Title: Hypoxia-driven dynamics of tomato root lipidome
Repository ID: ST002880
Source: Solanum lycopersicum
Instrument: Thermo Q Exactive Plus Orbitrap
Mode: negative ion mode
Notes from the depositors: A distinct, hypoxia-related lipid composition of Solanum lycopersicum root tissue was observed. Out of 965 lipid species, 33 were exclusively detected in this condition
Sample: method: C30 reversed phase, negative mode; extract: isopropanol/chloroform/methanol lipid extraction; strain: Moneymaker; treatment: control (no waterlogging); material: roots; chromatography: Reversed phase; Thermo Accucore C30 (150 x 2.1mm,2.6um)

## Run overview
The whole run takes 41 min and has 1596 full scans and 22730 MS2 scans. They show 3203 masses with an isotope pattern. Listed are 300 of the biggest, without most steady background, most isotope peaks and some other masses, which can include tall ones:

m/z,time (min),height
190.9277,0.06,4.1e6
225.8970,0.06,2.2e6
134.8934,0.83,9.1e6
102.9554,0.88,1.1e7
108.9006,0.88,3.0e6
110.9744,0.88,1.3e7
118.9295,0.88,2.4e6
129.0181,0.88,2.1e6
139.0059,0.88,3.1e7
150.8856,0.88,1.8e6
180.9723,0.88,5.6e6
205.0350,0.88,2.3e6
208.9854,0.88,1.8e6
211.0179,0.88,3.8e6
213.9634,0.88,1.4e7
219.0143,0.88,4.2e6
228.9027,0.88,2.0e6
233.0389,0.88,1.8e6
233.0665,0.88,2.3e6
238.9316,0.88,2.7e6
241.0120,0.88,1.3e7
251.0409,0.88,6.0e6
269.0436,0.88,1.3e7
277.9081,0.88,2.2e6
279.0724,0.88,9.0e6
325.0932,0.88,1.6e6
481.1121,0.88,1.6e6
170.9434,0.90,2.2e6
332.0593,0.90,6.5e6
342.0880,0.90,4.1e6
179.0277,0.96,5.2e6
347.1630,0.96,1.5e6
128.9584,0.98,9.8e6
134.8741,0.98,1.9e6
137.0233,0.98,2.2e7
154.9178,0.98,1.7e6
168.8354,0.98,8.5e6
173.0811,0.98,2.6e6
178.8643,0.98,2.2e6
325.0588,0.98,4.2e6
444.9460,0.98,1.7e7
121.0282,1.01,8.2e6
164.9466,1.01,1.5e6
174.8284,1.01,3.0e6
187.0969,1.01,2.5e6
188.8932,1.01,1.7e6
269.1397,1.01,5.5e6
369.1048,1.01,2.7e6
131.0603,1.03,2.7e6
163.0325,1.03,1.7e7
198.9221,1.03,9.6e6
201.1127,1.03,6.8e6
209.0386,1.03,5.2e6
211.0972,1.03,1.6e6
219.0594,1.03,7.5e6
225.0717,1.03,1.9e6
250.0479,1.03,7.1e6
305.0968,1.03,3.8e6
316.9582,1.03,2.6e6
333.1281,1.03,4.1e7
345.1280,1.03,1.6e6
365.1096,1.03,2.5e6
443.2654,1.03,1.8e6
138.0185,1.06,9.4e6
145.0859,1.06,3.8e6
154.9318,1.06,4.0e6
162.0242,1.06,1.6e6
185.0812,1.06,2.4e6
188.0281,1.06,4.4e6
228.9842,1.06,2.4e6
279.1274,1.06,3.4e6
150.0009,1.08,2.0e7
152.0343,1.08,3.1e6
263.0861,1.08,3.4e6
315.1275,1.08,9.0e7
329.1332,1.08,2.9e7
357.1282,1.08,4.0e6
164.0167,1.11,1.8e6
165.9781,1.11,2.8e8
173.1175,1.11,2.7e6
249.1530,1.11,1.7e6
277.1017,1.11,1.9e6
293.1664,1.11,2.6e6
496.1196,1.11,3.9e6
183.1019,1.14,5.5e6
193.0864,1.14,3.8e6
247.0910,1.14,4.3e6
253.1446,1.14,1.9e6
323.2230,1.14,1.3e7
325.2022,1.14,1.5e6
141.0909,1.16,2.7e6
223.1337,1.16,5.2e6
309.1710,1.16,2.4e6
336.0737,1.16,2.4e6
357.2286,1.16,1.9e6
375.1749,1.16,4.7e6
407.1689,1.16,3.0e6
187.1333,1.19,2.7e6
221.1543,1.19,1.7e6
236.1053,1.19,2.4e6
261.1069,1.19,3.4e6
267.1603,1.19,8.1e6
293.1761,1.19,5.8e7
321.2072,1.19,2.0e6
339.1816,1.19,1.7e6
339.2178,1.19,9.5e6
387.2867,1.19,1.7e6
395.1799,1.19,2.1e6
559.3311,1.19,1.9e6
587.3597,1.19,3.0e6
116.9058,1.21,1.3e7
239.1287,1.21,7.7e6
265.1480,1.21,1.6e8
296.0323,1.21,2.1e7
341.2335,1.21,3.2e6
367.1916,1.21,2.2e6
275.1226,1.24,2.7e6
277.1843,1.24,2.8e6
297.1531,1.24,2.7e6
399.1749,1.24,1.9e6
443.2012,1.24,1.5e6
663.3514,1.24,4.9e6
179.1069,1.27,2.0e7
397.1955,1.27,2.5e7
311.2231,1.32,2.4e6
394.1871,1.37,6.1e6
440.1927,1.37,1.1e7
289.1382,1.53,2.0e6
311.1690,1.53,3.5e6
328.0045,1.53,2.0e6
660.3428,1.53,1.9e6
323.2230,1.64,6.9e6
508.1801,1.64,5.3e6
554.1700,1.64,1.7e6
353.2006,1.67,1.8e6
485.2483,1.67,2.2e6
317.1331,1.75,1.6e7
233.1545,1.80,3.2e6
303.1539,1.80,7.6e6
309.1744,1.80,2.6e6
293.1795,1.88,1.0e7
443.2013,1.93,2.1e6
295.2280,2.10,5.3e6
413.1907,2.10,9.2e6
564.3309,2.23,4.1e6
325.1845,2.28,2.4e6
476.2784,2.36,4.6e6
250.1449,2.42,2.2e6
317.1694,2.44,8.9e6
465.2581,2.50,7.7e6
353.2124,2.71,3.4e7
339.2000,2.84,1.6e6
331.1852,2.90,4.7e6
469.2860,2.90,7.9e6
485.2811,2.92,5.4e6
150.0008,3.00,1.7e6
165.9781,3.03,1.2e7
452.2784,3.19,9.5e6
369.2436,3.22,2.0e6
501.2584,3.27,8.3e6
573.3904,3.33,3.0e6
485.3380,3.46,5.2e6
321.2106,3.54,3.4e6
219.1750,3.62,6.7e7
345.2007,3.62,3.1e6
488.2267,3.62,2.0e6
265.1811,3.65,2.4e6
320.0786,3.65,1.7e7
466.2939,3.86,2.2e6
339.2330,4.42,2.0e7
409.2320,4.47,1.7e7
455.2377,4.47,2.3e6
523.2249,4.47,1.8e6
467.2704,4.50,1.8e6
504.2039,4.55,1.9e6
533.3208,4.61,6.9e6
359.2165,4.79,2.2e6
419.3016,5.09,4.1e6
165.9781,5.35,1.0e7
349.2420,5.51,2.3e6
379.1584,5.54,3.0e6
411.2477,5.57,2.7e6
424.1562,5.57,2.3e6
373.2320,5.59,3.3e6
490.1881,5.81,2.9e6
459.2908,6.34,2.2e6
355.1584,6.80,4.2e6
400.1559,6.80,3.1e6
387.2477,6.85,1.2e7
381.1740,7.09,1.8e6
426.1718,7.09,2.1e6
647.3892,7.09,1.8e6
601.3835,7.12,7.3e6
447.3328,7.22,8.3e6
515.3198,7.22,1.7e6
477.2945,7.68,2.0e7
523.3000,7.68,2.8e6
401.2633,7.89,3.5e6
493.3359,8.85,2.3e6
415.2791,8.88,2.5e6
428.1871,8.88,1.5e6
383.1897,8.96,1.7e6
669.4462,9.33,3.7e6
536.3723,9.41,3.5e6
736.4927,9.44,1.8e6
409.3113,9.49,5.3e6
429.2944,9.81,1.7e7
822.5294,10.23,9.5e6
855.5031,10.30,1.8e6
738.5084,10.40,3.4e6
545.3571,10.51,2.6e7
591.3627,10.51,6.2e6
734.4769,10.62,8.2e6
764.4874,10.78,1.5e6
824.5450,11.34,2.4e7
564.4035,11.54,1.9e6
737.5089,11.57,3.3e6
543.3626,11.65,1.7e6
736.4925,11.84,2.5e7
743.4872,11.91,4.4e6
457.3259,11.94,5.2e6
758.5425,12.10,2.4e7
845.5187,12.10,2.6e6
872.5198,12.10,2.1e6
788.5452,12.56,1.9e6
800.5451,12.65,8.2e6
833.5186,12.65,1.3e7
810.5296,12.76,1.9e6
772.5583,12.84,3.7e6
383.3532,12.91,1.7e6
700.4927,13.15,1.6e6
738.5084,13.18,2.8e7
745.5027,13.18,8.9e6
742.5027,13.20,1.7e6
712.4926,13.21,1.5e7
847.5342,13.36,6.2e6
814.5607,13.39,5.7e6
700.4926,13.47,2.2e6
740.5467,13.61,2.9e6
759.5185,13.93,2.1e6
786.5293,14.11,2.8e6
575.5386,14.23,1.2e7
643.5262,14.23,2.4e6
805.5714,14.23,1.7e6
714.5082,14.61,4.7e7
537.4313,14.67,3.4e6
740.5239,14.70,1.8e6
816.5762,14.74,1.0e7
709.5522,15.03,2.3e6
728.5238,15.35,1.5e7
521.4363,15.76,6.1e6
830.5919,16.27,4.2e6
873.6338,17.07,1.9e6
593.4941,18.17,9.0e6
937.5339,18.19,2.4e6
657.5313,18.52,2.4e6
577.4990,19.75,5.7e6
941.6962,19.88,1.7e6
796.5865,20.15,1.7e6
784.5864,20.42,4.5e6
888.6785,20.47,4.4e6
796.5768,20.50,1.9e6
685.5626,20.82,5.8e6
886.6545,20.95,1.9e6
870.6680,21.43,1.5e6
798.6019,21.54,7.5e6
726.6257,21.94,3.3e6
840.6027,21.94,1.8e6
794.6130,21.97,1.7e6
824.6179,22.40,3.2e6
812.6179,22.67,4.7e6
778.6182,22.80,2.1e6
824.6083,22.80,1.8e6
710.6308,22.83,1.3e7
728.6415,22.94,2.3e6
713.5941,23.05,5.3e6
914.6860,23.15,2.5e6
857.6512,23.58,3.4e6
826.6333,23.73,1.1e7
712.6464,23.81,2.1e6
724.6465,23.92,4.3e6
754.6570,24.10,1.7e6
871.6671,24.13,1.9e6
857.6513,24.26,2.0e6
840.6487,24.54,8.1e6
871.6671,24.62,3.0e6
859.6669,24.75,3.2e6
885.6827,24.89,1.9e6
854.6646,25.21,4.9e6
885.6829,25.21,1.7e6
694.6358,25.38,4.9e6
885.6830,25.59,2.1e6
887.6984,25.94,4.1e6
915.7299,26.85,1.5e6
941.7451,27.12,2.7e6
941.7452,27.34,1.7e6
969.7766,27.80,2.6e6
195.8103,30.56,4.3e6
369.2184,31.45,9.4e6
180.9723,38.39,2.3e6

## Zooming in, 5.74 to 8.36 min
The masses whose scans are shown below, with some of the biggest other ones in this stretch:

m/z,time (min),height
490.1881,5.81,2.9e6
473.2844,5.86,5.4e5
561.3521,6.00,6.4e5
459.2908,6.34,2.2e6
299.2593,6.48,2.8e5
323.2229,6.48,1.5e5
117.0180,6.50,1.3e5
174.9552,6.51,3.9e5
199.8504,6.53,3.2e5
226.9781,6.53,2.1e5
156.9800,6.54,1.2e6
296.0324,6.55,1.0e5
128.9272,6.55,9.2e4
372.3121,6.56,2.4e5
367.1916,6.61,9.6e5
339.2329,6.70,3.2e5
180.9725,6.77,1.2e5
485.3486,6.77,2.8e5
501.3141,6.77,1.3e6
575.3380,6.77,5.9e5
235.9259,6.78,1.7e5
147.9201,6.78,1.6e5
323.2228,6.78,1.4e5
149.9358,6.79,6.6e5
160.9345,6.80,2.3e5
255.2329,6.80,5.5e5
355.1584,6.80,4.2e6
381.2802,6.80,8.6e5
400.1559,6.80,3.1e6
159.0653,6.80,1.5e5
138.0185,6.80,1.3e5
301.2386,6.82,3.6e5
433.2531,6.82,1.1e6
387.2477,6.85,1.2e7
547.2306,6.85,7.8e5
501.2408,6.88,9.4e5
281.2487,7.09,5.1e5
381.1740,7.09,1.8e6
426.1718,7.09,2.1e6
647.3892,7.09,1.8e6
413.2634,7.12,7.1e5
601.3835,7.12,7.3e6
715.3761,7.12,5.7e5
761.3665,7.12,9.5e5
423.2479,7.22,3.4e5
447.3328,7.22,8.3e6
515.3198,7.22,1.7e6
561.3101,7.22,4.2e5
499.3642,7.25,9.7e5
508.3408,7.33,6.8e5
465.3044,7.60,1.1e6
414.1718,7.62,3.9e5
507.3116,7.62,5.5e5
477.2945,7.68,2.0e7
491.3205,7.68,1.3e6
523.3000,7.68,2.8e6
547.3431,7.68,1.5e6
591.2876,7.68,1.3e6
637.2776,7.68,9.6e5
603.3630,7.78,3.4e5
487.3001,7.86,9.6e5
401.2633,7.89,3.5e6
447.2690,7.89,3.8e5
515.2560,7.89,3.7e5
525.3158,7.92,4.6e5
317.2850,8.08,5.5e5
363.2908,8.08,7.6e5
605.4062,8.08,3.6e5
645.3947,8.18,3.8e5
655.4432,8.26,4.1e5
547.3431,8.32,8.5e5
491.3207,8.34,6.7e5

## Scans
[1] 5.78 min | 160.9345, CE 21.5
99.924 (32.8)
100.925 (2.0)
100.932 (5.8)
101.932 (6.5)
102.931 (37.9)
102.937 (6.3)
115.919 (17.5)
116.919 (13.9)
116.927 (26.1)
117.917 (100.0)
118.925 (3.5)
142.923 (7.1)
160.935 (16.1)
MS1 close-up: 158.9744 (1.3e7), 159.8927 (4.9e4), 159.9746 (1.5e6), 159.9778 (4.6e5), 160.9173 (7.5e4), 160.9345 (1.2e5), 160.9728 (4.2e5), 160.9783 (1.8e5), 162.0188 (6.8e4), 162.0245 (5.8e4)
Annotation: Reads as inorganic or metal-containing ion. The spectrum may be mixed.

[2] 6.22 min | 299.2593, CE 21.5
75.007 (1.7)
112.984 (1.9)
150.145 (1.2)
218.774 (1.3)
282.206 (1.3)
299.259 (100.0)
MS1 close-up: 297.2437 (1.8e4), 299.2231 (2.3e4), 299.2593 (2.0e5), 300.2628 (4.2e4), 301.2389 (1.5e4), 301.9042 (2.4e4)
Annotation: Likely formula C18H36O3 ([M-H]-, ion C18H35O3-).

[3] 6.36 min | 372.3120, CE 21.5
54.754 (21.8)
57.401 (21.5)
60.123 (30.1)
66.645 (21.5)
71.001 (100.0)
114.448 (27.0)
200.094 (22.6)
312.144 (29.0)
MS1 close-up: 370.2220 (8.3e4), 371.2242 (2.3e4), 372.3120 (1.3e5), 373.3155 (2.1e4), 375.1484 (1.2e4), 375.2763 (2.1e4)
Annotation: [M+HCOO]- of C20H41NO2; a weak lead is NAE 18:0, CCCCCCCCCCCCCCCCCC(=O)NCCO or something close to it. Some main peaks are unassigned, so the spectrum may be mixed.

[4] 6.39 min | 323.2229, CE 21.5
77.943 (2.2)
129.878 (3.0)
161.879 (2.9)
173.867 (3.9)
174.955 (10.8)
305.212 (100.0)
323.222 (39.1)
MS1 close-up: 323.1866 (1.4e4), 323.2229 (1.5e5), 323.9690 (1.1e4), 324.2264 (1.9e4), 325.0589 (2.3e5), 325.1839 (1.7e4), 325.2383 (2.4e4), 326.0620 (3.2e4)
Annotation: Ion formula C19H31O4-; adduct and structure open.
Fragment ions: 323.222 = precursor; 305.212 = C19H29O3- (loss of H2O)

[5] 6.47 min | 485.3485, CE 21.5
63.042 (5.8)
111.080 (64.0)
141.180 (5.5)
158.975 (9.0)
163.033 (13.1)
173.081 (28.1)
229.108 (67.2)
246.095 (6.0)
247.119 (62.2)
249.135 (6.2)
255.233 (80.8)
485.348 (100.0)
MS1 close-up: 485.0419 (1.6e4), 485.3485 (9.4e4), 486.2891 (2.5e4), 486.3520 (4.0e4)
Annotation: Ion formula C27H49O7-; adduct and structure open. Likely class: Glycerolipids.
Fragment ions: 485.348 = precursor; 255.233 = C16H31O2-; 249.135 = C11H21O6-; 247.119 = C11H19O6-; 229.108 = C11H17O5-

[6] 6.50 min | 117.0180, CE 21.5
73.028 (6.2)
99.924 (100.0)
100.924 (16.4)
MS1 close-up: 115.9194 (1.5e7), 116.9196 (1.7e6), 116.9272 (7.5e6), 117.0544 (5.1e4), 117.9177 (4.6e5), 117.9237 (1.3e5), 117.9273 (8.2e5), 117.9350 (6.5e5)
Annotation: Reads as inorganic or metal-containing ion. The spectrum may be mixed.

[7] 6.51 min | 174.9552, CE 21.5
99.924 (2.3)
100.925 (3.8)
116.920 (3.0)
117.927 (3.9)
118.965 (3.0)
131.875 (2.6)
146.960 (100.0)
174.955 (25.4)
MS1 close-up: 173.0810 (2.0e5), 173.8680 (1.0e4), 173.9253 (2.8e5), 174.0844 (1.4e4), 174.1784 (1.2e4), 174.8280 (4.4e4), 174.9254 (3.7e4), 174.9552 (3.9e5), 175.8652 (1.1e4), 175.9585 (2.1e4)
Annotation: Reads as inorganic or metal-containing ion.

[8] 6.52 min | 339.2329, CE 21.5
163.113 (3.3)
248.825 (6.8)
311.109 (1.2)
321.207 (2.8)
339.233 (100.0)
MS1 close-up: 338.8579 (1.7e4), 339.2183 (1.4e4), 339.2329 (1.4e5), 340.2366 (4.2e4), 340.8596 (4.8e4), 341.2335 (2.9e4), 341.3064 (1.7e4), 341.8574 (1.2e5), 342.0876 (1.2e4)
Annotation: Best ion formula, uncertain: C23H31O2-.

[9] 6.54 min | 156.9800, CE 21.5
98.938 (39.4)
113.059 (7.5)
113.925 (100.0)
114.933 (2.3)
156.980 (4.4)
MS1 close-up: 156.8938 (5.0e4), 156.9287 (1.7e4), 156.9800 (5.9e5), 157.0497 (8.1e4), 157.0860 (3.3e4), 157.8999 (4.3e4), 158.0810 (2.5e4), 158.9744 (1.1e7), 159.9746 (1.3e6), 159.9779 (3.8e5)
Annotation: Reads as inorganic or metal-containing ion.

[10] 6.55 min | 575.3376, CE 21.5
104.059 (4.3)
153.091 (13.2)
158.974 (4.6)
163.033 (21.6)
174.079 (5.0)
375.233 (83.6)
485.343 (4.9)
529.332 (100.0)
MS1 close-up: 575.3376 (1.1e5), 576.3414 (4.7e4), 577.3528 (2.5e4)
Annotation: Losses from the precursor: CH2O2 to 529.332.

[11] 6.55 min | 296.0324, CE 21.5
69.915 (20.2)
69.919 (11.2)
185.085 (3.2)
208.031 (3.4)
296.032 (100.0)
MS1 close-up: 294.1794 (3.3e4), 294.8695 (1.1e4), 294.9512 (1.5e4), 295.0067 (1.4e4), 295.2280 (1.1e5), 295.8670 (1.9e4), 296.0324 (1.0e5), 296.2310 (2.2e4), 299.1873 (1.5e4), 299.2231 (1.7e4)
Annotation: Reads as inorganic or metal-containing ion.

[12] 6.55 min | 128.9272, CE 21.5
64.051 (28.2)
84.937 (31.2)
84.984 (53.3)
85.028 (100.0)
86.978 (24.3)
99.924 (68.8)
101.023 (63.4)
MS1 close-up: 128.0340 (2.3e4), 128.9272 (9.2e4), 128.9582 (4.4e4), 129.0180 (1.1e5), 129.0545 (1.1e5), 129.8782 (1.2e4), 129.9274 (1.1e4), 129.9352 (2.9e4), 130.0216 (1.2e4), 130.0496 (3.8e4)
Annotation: Reads as inorganic or metal-containing ion. A better scan would help confirm this. The spectrum may be mixed.

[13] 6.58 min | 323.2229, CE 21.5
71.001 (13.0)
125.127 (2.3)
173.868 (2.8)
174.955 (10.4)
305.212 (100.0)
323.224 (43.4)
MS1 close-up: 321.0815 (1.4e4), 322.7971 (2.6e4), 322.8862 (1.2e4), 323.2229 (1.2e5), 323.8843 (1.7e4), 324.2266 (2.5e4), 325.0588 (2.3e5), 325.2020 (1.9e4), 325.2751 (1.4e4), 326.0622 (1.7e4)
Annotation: Ion formula C19H31O4-; adduct and structure open.
Fragment ions: 323.224 = precursor; 305.212 = C19H29O3- (loss of H2O)

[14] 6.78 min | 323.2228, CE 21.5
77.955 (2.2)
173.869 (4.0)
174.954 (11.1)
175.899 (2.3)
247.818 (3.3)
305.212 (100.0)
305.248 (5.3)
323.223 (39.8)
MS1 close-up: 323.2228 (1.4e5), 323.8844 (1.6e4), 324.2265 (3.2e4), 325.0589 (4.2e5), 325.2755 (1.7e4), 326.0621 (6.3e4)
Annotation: Ion formula C19H31O4-; adduct and structure open.
Fragment ions: 323.223 = precursor; 305.212 = C19H29O3- (loss of H2O)

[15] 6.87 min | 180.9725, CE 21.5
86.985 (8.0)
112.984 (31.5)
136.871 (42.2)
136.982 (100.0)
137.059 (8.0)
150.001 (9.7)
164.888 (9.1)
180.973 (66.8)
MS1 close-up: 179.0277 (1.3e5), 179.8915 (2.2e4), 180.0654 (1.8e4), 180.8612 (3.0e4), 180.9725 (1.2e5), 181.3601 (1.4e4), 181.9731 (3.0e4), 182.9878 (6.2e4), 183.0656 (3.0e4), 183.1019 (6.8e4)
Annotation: Reads as inorganic or metal-containing ion.

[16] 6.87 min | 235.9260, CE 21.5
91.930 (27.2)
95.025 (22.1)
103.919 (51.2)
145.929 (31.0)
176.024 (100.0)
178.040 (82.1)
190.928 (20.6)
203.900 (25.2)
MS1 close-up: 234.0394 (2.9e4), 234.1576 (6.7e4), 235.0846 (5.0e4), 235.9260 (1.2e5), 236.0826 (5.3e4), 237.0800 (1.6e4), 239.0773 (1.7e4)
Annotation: Reads as inorganic or metal-containing ion. A better scan would help confirm this.

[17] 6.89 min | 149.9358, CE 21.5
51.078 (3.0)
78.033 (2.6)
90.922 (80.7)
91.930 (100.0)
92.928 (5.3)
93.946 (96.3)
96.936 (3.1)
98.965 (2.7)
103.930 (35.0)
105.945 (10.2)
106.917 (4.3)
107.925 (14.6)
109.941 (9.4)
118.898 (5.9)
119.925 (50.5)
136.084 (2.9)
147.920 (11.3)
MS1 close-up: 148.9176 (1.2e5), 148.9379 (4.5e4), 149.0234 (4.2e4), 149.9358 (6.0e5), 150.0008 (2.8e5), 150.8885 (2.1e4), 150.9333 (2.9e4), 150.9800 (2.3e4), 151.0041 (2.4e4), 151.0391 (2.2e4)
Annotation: Reads as inorganic or metal-containing ion.

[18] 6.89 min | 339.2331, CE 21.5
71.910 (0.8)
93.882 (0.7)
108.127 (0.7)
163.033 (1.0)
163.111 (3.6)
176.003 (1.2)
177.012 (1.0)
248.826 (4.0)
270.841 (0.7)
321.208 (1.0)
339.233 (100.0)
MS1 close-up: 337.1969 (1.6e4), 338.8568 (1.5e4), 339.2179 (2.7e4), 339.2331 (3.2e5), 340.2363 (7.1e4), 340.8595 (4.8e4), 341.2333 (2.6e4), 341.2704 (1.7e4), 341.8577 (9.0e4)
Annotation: Ion formula C23H31O2-; adduct and structure open.

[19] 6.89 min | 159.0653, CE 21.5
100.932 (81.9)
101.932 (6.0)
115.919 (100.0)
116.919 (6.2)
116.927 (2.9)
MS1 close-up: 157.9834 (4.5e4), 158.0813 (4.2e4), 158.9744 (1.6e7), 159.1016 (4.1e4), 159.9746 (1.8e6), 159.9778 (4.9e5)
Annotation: Reads as inorganic or metal-containing ion. The spectrum may be mixed.

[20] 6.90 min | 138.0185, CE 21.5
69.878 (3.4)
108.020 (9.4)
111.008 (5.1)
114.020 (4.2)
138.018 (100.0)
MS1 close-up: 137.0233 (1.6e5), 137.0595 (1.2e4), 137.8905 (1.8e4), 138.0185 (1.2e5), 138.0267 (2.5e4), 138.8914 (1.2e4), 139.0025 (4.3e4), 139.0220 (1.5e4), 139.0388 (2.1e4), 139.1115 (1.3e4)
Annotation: Reads as inorganic or metal-containing ion. A better scan would help confirm this.

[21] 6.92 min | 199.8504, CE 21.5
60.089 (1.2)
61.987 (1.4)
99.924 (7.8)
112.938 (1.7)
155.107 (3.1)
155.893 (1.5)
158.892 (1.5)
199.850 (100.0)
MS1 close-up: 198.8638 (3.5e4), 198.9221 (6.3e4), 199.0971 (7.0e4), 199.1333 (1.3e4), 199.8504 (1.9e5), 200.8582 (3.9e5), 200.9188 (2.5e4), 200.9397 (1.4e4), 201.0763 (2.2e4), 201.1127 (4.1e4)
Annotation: Reads as inorganic or metal-containing ion.

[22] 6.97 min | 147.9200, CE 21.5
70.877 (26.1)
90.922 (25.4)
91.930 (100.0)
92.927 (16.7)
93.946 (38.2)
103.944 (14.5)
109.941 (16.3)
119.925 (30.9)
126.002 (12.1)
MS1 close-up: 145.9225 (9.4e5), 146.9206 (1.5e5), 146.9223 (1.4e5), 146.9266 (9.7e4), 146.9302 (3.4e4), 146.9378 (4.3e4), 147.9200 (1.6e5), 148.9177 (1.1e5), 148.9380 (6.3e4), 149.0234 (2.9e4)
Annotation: Reads as inorganic or metal-containing ion.

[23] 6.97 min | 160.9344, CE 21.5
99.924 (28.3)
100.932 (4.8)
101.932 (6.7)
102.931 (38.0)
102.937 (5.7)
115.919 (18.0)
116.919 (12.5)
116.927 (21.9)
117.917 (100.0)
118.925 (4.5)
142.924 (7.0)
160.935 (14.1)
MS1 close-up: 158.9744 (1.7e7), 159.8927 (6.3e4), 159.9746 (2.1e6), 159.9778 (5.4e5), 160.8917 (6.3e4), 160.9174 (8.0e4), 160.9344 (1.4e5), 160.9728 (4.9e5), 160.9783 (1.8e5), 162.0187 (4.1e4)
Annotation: Reads as inorganic or metal-containing ion. The spectrum may be mixed.

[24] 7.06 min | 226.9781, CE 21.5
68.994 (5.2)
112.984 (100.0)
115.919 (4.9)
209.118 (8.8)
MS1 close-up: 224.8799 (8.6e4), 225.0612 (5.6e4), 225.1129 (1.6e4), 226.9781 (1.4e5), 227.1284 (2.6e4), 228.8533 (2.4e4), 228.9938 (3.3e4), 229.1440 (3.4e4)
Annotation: Reads as inorganic or metal-containing ion. A better scan would help confirm this.

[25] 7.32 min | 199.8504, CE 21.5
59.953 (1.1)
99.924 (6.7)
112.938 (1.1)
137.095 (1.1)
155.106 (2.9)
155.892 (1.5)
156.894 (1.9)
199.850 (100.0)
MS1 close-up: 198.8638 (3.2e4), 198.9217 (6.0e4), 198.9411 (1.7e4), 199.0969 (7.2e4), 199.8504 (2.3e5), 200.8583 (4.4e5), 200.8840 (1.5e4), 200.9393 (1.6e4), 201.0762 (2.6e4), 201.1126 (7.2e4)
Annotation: Reads as inorganic or metal-containing ion.

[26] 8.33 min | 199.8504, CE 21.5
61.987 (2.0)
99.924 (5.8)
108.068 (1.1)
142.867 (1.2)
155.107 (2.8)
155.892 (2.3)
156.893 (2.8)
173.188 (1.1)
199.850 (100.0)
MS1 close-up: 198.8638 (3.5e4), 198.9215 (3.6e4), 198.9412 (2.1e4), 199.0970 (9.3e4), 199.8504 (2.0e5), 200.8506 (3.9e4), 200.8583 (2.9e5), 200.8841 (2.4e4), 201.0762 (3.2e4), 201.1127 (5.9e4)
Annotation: Reads as inorganic or metal-containing ion.

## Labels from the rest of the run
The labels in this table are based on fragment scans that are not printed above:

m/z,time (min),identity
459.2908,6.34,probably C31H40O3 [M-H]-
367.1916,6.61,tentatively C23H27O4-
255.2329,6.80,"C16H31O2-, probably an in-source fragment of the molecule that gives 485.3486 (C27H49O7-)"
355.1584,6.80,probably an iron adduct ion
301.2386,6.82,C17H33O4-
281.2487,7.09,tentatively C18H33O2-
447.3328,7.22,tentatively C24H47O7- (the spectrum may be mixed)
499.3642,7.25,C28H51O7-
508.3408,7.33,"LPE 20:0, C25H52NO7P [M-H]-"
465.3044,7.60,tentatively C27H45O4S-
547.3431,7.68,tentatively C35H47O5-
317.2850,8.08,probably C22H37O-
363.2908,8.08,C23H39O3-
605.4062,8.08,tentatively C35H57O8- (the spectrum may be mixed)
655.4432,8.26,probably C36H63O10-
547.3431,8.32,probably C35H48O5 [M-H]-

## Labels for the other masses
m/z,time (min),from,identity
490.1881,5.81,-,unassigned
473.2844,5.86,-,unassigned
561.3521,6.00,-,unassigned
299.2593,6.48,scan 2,probably C18H36O3 [M-H]-
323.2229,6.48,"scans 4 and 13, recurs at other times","C19H31O4- (perhaps background, or a peak's tail)"
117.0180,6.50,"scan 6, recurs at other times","probably an inorganic or metal-containing ion (perhaps background, or a peak's tail)"
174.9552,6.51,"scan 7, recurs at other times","probably an inorganic or metal-containing ion (perhaps background, or a peak's tail)"
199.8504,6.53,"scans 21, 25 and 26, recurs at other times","probably an inorganic or metal-containing ion (perhaps background, or a peak's tail)"
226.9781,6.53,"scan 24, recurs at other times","probably an inorganic or metal-containing ion (perhaps background, or a peak's tail)"
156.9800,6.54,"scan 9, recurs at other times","probably an inorganic or metal-containing ion (perhaps background, or a peak's tail)"
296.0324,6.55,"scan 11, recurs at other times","probably an inorganic or metal-containing ion (perhaps background, or a peak's tail)"
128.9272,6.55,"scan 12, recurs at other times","probably an inorganic or metal-containing ion (perhaps background, or a peak's tail)"
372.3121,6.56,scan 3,"tentatively NAE 18:0 or an isomer, C20H41NO2 [M+HCOO]- (the spectrum may be mixed)"
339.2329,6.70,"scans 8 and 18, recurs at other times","tentatively C23H31O2- (perhaps background, or a peak's tail)"
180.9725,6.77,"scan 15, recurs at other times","probably an inorganic or metal-containing ion (perhaps background, or a peak's tail)"
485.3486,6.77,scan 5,C27H49O7-
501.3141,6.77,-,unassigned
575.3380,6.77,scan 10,unassigned
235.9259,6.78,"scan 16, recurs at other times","probably an inorganic or metal-containing ion (perhaps background, or a peak's tail)"
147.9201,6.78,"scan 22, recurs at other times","probably an inorganic or metal-containing ion (perhaps background, or a peak's tail)"
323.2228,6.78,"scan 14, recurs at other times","C19H31O4- (perhaps background, or a peak's tail)"
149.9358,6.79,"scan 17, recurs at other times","probably an inorganic or metal-containing ion (perhaps background, or a peak's tail)"
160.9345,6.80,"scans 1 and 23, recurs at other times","probably an inorganic or metal-containing ion (perhaps background, or a peak's tail)"
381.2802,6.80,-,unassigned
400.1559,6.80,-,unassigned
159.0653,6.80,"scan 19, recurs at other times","probably an inorganic or metal-containing ion (perhaps background, or a peak's tail)"
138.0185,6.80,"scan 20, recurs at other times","probably an inorganic or metal-containing ion (perhaps background, or a peak's tail)"
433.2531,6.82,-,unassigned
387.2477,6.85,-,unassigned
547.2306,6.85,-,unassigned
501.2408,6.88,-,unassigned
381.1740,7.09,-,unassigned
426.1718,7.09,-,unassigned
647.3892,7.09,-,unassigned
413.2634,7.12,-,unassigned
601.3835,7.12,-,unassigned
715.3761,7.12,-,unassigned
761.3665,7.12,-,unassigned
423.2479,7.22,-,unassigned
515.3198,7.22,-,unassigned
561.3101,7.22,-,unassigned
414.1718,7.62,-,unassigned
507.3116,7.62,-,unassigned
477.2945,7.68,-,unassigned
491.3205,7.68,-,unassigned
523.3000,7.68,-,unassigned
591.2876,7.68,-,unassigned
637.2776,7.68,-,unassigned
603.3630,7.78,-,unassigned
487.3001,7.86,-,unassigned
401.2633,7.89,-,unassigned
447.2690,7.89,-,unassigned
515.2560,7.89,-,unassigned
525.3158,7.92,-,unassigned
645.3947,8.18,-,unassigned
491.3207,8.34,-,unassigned